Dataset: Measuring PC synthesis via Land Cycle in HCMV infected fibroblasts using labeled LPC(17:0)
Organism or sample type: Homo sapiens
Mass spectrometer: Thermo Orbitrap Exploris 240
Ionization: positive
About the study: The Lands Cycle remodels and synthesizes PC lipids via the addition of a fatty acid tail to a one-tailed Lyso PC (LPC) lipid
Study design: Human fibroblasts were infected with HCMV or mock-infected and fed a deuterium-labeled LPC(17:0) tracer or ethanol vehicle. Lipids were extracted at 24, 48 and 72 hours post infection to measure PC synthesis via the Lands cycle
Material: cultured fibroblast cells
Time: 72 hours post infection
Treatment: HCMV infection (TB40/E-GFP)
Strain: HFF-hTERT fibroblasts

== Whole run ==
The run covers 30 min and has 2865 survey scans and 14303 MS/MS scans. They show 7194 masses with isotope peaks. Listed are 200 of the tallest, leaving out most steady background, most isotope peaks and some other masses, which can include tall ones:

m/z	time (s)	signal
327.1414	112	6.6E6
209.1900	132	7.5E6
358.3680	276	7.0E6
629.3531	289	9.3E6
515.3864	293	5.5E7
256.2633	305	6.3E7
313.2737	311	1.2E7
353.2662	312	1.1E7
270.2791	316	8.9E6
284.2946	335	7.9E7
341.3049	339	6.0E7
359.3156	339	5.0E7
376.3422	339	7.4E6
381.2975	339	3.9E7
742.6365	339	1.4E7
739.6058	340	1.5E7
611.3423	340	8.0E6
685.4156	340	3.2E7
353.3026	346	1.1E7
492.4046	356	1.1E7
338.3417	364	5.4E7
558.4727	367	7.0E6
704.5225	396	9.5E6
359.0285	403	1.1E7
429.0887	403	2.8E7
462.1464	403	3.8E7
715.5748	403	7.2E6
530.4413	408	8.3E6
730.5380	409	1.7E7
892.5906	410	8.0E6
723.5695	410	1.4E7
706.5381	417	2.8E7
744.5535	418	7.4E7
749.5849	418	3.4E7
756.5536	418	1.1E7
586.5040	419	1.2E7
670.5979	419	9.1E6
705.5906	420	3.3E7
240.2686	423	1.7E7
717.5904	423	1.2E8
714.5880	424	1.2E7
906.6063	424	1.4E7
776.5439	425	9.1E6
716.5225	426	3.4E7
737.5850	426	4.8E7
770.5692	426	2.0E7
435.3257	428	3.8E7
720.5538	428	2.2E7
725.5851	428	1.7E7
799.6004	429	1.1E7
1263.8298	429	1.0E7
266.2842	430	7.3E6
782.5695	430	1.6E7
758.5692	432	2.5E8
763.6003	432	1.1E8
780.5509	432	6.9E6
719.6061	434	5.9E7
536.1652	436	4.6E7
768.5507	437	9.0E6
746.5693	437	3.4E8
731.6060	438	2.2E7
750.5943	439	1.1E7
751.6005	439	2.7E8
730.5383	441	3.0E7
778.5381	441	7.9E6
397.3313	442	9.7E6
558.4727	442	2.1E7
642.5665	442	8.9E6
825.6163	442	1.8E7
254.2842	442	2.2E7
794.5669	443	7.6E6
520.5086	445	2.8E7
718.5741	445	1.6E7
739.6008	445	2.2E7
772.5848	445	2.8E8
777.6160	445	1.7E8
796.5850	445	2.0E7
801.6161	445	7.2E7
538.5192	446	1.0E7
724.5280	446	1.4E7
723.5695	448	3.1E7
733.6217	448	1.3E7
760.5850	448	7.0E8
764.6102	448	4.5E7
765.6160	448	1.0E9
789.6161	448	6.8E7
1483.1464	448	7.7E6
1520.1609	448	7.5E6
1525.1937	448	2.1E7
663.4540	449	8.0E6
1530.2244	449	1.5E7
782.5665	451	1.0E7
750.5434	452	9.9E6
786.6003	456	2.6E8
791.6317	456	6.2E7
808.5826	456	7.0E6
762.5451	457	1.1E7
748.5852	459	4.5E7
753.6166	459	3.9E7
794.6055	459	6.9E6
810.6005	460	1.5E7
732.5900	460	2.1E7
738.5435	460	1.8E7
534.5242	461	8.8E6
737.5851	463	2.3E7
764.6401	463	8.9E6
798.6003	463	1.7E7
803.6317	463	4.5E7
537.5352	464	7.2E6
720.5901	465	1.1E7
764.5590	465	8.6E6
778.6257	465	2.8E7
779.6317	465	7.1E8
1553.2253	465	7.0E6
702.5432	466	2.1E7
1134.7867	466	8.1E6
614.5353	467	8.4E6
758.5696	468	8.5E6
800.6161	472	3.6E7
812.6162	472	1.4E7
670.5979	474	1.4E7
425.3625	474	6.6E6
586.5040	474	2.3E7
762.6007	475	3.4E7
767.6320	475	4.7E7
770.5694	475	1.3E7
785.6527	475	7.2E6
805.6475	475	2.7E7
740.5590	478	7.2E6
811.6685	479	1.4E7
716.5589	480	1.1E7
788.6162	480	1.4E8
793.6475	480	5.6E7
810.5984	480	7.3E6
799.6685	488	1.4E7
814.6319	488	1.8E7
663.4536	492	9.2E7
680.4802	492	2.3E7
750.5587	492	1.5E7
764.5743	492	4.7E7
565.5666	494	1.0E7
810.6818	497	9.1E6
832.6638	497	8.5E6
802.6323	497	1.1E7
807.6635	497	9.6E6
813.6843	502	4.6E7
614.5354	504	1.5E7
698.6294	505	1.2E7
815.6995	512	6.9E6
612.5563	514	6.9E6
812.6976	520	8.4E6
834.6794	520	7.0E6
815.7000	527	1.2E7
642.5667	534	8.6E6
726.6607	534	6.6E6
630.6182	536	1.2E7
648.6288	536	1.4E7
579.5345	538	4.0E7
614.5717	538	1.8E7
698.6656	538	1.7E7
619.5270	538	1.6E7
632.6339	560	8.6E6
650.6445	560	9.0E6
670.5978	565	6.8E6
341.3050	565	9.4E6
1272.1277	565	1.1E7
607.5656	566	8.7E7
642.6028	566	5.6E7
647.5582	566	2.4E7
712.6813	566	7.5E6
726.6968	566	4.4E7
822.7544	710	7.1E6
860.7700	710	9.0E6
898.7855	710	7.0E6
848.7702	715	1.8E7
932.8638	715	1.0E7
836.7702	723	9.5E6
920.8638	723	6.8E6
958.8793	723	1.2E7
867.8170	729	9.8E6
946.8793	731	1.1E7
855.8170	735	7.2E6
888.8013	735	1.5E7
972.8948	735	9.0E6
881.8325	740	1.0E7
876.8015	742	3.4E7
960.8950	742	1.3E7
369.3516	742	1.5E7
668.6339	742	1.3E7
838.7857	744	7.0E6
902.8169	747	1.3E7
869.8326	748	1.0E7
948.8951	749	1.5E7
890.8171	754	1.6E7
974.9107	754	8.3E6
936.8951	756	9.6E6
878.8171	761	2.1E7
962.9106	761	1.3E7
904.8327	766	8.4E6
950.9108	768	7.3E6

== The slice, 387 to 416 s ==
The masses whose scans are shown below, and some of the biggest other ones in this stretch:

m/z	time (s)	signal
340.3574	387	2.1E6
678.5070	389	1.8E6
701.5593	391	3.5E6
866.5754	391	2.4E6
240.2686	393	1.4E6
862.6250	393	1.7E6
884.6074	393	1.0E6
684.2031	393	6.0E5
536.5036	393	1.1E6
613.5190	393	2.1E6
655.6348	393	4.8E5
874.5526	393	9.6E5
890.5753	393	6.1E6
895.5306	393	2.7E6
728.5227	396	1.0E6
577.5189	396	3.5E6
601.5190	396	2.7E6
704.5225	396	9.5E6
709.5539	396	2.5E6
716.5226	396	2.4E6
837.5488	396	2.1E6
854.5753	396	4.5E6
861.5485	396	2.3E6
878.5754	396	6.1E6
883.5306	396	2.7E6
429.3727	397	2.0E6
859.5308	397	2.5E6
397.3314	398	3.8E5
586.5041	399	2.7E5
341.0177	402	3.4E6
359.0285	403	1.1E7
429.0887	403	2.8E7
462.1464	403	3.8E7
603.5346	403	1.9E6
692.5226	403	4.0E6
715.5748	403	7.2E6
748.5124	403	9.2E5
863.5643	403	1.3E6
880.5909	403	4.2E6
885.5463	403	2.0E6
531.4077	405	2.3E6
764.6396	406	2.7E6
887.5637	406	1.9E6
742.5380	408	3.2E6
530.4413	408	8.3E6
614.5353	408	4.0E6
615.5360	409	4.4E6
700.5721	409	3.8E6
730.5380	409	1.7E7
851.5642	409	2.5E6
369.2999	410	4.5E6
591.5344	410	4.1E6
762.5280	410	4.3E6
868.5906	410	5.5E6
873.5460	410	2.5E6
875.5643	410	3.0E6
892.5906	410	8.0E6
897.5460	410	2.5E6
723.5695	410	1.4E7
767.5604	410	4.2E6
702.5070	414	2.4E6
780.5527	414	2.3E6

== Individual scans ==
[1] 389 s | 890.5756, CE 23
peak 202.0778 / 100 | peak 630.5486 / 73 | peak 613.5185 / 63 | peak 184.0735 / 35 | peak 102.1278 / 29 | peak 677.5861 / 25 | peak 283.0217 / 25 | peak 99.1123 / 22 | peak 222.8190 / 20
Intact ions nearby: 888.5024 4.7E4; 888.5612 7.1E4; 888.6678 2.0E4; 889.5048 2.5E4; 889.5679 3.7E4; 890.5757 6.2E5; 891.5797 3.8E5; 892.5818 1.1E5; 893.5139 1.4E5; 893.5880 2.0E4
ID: Tentative composition C46H85NO13P+. Estimated probability 0.87. Likely class: Glycerophospholipids. Another ion of the same compound would help confirm this.
Peak assignments:
m/z 613.5185 C40H69O4+
m/z 283.0217 C8H12O9P+
m/z 184.0735 C5H15NO4P+

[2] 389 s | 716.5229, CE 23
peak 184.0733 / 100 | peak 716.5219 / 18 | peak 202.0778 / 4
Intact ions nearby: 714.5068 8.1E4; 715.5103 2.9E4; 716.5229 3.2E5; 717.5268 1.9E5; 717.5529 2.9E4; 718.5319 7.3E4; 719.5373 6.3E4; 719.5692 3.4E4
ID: Ion C39H75NO8P+, likely [M+H]+ of C39H74NO8P; structure open. Estimated probability 0.89. Likely class: Glycerophospholipids.
Peak assignments:
m/z 716.5219 precursor
m/z 184.0733 C5H15NO4P+

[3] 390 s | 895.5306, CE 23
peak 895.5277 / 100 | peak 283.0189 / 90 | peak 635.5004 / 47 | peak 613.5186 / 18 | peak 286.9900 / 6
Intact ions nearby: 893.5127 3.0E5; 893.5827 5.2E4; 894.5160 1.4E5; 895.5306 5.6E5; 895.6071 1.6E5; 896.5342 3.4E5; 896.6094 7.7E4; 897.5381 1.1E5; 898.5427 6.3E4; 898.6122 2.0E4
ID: Ion C46H81NaO13P+, likely [M+Na]+ of C46H81O13P; structure open. Estimated probability 0.96. Likely class: Glycerophospholipids.
Peak assignments:
m/z 895.5277 precursor
m/z 613.5186 C40H69O4+
m/z 283.0189 C6H13NaO9P+

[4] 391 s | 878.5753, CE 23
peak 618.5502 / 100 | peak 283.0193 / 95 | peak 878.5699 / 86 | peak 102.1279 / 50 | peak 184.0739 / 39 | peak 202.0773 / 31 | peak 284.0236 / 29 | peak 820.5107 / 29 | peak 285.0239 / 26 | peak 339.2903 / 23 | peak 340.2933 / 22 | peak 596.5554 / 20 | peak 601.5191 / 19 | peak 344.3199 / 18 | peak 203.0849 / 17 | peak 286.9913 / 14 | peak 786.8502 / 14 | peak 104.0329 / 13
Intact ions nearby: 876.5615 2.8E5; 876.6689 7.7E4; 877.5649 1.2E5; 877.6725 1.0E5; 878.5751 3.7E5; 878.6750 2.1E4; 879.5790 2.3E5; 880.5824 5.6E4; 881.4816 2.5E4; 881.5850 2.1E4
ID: Tentative composition C45H85NO13P+. Another ion of the same compound would help confirm this. Estimated probability 0.60.
Peak assignments:
m/z 878.5699 precursor
m/z 820.5107 C42H77O13P+•
m/z 601.5191 C39H69O4+
m/z 286.9913 C9H5NO10+•
m/z 203.0849 C16H11+
m/z 184.0739 C5H15NO4P+

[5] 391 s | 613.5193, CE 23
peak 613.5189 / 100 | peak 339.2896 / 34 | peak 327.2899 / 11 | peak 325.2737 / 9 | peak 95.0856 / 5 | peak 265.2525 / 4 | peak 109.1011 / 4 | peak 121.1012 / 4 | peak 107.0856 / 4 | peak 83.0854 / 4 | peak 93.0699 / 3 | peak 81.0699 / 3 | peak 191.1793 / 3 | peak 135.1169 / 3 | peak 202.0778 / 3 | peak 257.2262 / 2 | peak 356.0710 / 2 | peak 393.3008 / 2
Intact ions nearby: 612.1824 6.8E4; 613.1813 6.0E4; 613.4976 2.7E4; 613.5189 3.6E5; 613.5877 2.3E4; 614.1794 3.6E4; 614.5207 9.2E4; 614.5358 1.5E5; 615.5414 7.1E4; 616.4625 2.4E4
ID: Elutes with scan 3, whose fragments include this mass, so it may be a piece formed before the scan. Without that clue: Tentative composition C40H69O4+. Estimated probability 0.77.
Peak assignments:
m/z 613.5189 precursor
m/z 393.3008 C24H41O4+
m/z 339.2896 C21H39O3+
m/z 327.2899 C20H39O3+
m/z 325.2737 C20H37O3+
m/z 265.2525 C18H33O+
m/z 257.2262 C19H29+
m/z 191.1793 C14H23+
m/z 135.1169 C10H15+
m/z 121.1012 C9H13+
m/z 109.1011 C8H13+
m/z 107.0856 C8H11+
m/z 95.0856 C7H11+
m/z 93.0699 C7H9+
m/z 83.0854 C6H11+
m/z 81.0699 C6H9+

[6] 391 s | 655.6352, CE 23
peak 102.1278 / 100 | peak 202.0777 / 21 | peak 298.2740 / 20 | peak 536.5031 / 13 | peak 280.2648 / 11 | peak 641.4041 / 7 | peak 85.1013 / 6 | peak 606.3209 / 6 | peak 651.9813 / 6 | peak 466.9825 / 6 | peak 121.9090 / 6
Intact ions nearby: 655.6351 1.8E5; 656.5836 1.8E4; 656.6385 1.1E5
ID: Candidate ion formulas, none certain: C40H83N2O4+ 0.69. Assuming C40H83N2O4+: fragment formulas: 298.2740 C18H36NO2+, 102.1278 C6H16N+, 85.1013 C6H13+. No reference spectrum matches.

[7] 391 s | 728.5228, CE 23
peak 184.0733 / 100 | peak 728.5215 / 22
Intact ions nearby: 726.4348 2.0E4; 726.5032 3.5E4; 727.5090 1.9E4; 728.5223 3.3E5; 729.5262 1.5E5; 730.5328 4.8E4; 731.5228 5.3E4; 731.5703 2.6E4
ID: Ion C40H75NO8P+, likely [M+H]+ of C40H74NO8P; structure open. Estimated probability 0.88. Likely class: Glycerophospholipids.
Peak assignments:
m/z 728.5215 precursor
m/z 184.0733 C5H15NO4P+

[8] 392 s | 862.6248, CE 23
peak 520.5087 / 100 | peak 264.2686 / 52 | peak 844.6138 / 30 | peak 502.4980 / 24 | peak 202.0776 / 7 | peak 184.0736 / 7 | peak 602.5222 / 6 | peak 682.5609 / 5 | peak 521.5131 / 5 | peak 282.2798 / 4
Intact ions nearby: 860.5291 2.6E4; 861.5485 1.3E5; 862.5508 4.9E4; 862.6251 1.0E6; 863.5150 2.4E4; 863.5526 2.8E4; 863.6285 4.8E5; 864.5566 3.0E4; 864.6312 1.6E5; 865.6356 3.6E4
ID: [M+H]+ of Hex2Cer 18:1;O2/16:0, C46H87NO13; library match, given at the level the spectrum supports. Double-bond positions are not determined. Compound class: dihexosylceramide.
Peak assignments:
m/z 682.5609 C40H76NO7+
m/z 520.5087 C34H66NO2+
m/z 502.4980 C34H64NO+
m/z 282.2798 C18H36NO+
m/z 264.2686 C18H34N+

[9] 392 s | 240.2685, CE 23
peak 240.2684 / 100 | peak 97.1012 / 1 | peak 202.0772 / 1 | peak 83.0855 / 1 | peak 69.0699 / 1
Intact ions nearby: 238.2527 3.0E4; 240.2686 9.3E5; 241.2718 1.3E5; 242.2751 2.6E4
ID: Tentative composition C16H34N+. Estimated probability 0.85.
Peak assignments:
m/z 240.2684 precursor
m/z 97.1012 C7H13+
m/z 83.0855 C6H11+
m/z 69.0699 C5H9+

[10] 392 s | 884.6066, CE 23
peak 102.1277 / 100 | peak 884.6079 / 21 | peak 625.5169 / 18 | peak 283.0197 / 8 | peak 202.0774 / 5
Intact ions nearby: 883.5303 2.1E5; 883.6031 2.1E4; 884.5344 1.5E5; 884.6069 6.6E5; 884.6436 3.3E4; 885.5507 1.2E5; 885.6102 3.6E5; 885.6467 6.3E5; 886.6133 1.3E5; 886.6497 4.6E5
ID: Comes out with scan 8, and the two masses fit one molecule, C46H87NO13, as [M+H]+ there and [M+Na]+ here. A weak lead: Hex2Cer 34:1;O2, C46H87NO13, [M+Na]+. Another ion of the same compound would help confirm this. Estimated probability 0.62.
Peak assignments:
m/z 884.6079 precursor
m/z 625.5169 C39H70NaO4+
m/z 102.1277 C6H16N+

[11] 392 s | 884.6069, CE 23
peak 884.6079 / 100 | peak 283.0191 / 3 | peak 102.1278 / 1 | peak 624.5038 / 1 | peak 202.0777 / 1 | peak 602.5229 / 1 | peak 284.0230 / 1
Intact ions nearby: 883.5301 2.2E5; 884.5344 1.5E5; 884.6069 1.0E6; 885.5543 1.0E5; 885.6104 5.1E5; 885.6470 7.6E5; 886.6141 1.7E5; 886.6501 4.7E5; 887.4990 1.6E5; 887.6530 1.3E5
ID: Elutes with scan 8, and together they fit one molecule, C46H87NO13, as [M+H]+ there and [M+Na]+ here. That would make the ion C46H87NNaO13+.

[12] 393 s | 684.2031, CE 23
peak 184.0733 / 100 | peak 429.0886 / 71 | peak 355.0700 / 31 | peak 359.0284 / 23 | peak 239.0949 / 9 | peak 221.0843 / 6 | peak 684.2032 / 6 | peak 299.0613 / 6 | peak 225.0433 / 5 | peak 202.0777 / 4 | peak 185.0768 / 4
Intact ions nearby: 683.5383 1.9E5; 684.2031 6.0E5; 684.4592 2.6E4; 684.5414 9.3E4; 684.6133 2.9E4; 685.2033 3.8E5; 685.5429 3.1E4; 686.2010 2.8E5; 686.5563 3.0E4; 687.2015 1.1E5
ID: Reads as siloxane background ion. Estimated probability 0.95.

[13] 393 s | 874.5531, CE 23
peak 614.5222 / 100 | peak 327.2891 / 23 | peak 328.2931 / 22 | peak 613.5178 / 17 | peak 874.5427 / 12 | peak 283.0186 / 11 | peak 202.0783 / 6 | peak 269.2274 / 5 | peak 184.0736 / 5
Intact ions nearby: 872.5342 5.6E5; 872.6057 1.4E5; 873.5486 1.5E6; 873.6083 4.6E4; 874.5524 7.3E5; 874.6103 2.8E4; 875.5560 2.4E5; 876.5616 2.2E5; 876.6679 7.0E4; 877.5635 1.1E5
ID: The ion is C46H82O13P+. What was isolated is the M+1 isotope of that ion.

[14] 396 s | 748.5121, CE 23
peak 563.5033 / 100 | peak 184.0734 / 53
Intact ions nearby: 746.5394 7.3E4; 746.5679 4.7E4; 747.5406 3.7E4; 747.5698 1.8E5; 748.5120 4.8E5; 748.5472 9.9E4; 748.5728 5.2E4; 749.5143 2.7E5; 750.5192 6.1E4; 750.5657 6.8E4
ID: [M+H]+ of PS 33:1, C39H74NO10P (rule-based lipid annotation).
Peak assignments:
m/z 563.5033 C36H67O4+

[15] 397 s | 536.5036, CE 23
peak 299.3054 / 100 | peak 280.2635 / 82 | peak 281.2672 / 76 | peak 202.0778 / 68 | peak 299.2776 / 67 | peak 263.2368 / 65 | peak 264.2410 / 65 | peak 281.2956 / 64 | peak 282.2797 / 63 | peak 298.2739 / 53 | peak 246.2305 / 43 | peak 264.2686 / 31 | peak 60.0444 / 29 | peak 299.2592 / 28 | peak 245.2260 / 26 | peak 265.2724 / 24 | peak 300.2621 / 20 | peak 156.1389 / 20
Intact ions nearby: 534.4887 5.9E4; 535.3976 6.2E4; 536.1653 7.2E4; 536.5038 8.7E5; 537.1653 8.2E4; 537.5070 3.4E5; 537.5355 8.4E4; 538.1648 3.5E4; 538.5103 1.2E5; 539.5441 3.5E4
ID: Lipid: Cer 18:1;O2/16:1 (C34H65NO3, [M+H]+).
Peak assignments:
m/z 298.2739 C18H36NO2+
m/z 282.2797 C18H36NO+
m/z 280.2635 C18H34NO+
m/z 264.2686 C18H34N+
m/z 263.2368 C18H31O+
m/z 245.2260 C18H29+
m/z 156.1389 C9H18NO+
m/z 60.0444 C2H6NO+

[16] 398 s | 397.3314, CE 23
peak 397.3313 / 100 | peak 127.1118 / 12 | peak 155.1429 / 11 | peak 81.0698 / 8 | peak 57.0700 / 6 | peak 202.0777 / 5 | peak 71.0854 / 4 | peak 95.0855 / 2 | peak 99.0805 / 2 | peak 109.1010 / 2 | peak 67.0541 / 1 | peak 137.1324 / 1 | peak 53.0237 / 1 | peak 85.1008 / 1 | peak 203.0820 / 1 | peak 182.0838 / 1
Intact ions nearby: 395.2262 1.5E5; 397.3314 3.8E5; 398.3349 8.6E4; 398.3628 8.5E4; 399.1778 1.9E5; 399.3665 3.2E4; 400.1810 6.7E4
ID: The ion is C24H45O4+. Estimated probability 0.99. Likely class: Fatty Acyls. May be an in-source fragment.
Peak assignments:
m/z 397.3313 precursor
m/z 155.1429 C10H19O+
m/z 137.1324 C10H17+
m/z 127.1118 C8H15O+
m/z 109.1010 C8H13+
m/z 99.0805 C6H11O+
m/z 95.0855 C7H11+
m/z 85.1008 C6H13+
m/z 81.0698 C6H9+
m/z 71.0854 C5H11+
m/z 67.0541 C5H7+
m/z 57.0700 C4H9+

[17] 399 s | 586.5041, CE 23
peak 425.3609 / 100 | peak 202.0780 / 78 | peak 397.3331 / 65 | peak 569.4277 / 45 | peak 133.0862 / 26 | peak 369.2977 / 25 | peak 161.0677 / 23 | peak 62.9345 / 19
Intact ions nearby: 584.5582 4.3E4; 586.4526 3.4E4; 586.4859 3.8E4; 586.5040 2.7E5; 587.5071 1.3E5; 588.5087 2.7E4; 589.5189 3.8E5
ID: The ion is C34H68NO6+.

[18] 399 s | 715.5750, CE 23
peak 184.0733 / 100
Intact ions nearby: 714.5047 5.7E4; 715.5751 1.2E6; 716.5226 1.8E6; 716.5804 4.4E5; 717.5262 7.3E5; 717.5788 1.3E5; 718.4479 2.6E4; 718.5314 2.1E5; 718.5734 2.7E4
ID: Likely the lipid SM 35:2;O2 (C40H79N2O6P, [M+H]+). Estimated probability 0.82.
Peak assignments:
m/z 184.0733 C5H15NO4P+

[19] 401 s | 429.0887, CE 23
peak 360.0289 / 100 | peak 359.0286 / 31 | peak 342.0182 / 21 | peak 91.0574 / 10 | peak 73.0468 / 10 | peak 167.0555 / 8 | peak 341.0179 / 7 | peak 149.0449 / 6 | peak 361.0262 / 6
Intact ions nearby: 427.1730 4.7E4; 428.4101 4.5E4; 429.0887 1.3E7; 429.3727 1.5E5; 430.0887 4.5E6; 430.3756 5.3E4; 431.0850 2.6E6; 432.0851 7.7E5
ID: Reads as siloxane background ion. This scan alone may not settle the call. Estimated probability 0.93.

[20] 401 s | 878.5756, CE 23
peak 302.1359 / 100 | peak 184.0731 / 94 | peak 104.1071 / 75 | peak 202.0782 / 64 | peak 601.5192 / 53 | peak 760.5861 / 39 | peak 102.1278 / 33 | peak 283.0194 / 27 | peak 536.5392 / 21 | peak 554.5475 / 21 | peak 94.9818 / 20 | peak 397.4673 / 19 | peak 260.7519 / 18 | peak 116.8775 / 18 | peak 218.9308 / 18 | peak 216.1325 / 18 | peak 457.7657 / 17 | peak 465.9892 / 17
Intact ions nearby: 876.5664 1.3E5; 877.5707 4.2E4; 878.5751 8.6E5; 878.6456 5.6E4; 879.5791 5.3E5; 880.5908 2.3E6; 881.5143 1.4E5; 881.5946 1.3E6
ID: Tentative composition C45H85NO13P+. Another ion of the same compound would help confirm this. Estimated probability 0.80.
Peak assignments:
m/z 760.5861 C42H83NO8P+
m/z 601.5192 C39H69O4+
m/z 536.5392 C35H70NO2+
m/z 302.1359 C10H25NO7P+
m/z 184.0731 C5H15NO4P+

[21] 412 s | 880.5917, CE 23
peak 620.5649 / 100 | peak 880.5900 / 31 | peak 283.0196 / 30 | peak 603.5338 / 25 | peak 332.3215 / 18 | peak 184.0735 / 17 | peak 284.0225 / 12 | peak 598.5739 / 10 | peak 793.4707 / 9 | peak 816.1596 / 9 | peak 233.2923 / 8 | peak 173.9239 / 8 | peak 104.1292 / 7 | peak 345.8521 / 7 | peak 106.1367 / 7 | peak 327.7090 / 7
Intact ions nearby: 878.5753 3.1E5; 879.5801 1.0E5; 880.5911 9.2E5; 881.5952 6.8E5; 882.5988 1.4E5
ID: Likely the lipid PI 36:2 (C45H83O13P, [M+NH4]+). Another ion of the same compound would help confirm this. Estimated probability 0.75.
Peak assignments:
m/z 880.5900 precursor
m/z 603.5338 C39H71O4+
m/z 184.0735 C5H15NO4P+

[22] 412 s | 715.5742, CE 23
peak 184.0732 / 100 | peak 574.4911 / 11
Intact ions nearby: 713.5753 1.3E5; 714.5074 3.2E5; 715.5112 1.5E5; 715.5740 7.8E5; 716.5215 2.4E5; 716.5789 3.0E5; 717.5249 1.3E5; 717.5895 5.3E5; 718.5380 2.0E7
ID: Likely the lipid SM 35:2;O2 (C40H79N2O6P, [M+H]+). Estimated probability 0.89.
Peak assignments:
m/z 184.0732 C5H15NO4P+

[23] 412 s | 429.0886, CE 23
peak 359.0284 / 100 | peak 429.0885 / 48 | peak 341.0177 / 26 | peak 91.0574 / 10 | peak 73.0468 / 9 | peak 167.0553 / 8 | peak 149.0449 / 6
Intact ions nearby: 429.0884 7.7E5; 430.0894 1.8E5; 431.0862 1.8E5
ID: Reads as siloxane background ion. Estimated probability 0.95.

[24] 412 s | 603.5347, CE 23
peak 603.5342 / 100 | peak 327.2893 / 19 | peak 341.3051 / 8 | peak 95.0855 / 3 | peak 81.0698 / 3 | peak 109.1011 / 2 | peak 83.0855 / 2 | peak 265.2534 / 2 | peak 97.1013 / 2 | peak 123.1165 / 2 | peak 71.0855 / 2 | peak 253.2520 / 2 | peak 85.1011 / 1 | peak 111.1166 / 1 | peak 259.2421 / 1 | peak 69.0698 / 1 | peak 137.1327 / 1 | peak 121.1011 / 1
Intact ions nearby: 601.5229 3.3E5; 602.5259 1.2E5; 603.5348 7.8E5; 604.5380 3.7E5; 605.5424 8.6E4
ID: Comes out with scan 21, which has this ion among its fragments, so it may be a piece formed before the scan. Without that clue: Tentative composition C39H71O4+. Estimated probability 0.79.
Peak assignments:
m/z 603.5342 precursor
m/z 341.3051 C21H41O3+
m/z 327.2893 C20H39O3+
m/z 265.2534 C18H33O+
m/z 259.2421 C19H31+
m/z 253.2520 C17H33O+
m/z 137.1327 C10H17+
m/z 123.1165 C9H15+
m/z 121.1011 C9H13+
m/z 111.1166 C8H15+
m/z 109.1011 C8H13+
m/z 97.1013 C7H13+
m/z 95.0855 C7H11+
m/z 85.1011 C6H13+
m/z 83.0855 C6H11+
m/z 81.0698 C6H9+
m/z 71.0855 C5H11+
m/z 69.0698 C5H9+

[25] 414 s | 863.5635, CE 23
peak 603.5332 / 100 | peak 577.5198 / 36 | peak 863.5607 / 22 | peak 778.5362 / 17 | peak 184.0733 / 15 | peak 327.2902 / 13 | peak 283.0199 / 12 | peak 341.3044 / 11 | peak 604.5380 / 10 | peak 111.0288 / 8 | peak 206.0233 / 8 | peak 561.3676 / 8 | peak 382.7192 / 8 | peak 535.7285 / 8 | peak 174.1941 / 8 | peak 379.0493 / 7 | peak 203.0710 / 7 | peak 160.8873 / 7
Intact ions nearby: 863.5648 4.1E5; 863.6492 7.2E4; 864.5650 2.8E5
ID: Elutes with scan 21, and together they fit one molecule, C45H83O13P, as [M+NH4]+ there and [M+H]+ here. So this ion is probably C45H84O13P+.
Peak assignments:
m/z 863.5607 precursor
m/z 603.5332 C39H71O4+
m/z 577.5198 C37H69O4+
m/z 341.3044 C21H41O3+
m/z 327.2902 C20H39O3+
m/z 203.0710 C12H11O3+
m/z 111.0288 C2H7O5+

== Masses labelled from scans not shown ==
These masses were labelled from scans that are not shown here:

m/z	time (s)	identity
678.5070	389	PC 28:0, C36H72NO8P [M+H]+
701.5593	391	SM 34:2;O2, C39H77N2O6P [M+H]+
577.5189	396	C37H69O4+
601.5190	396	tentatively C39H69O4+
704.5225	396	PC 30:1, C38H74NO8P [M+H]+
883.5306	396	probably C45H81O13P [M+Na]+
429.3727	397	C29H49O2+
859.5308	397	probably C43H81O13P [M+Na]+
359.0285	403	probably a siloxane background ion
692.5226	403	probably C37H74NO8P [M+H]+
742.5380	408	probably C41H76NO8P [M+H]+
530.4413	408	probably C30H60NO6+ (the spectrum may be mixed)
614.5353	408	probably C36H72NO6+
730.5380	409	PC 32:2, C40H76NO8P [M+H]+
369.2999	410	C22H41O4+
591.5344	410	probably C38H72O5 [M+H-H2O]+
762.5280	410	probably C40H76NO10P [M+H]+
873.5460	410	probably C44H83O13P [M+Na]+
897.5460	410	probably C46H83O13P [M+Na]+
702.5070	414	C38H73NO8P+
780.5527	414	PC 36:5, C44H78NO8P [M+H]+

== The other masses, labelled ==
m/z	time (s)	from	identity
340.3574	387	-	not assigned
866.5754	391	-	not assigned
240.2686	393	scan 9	tentatively C16H34N+
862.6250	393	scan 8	putatively Hex2Cer 18:1;O2/16:0, C46H87NO13 [M+H]+
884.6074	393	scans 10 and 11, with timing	probably [M+Na]+ of the molecule that gives 862.6250 (putatively Hex2Cer 18:1;O2/16:0)
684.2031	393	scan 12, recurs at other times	probably a siloxane background ion (perhaps background, or a peak's tail)
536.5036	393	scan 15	Cer 18:1;O2/16:1, C34H65NO3 [M+H]+
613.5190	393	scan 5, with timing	C40H69O4+, probably an in-source fragment of the molecule that gives 895.5306 (C46H81O13P)
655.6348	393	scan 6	not assigned
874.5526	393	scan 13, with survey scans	probably an isotope peak of 873.5484
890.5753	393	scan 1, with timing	probably [M+NH4]+ of the molecule that gives 895.5306 (C46H81O13P)
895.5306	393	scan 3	probably C46H81O13P [M+Na]+
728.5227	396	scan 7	probably C40H74NO8P [M+H]+
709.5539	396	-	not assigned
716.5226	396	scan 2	probably C39H74NO8P [M+H]+
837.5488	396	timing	probably [M+H]+ of the molecule that gives 859.5308 (C43H81O13P)
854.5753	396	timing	probably [M+NH4]+ of the molecule that gives 859.5308 (C43H81O13P)
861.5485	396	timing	probably [M+H]+ of the molecule that gives 883.5306 (C45H81O13P)
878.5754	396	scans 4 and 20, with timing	probably [M+NH4]+ of the molecule that gives 883.5306 (C45H81O13P)
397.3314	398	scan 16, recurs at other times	C24H45O4+ (perhaps background, or a peak's tail)
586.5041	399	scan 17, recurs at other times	probably C34H68NO6+ (perhaps background, or a peak's tail)
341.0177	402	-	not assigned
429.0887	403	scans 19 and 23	probably a siloxane background ion
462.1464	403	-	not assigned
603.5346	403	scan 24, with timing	C39H71O4+, probably an in-source fragment of the molecule that gives 880.5909 (likely PI 36:2)
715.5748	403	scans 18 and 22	likely SM 35:2;O2, C40H79N2O6P [M+H]+
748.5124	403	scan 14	PS 33:1, C39H74NO10P [M+H]+
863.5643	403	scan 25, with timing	probably [M+H]+ of the molecule that gives 880.5909 (likely PI 36:2)
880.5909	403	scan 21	likely PI 36:2, C45H83O13P [M+NH4]+
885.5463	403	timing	probably [M+Na]+ of the molecule that gives 880.5909 (likely PI 36:2)
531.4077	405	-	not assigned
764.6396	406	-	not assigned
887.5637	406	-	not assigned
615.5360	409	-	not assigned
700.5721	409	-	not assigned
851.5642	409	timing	probably [M+H]+ of the molecule that gives 873.5460 (C44H83O13P)
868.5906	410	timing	probably [M+NH4]+ of the molecule that gives 873.5460 (C44H83O13P)
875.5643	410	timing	probably [M+H]+ of the molecule that gives 897.5460 (C46H83O13P)
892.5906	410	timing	probably [M+NH4]+ of the molecule that gives 897.5460 (C46H83O13P)
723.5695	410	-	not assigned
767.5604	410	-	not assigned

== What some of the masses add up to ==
- At 393 s, 2 masses probably come from one molecule, putatively Hex2Cer 18:1;O2/16:0 (C46H87NO13): 862.6250 [M+H]+ and 884.6074 [M+Na]+.
- At 393 s, 3 masses probably come from one molecule, C46H81O13P: 895.5306 [M+Na]+, 890.5753 [M+NH4]+ and 613.5190 fragment.
- At 396 s, 3 masses probably come from one molecule, C45H81O13P: 883.5306 [M+Na]+, 861.5485 [M+H]+ and 878.5754 [M+NH4]+.
- At 397 s, 3 masses probably come from one molecule, C43H81O13P: 859.5308 [M+Na]+, 837.5488 [M+H]+ and 854.5753 [M+NH4]+.
- At 403 s, 4 masses probably come from one molecule, likely PI 36:2 (C45H83O13P): 880.5909 [M+NH4]+, 863.5643 [M+H]+, 885.5463 [M+Na]+ and 603.5346 fragment.
- At 410 s, 3 masses probably come from one molecule, C44H83O13P: 873.5460 [M+Na]+, 851.5642 [M+H]+ and 868.5906 [M+NH4]+.
- At 410 s, 3 masses probably come from one molecule, C46H83O13P: 897.5460 [M+Na]+, 875.5643 [M+H]+ and 892.5906 [M+NH4]+.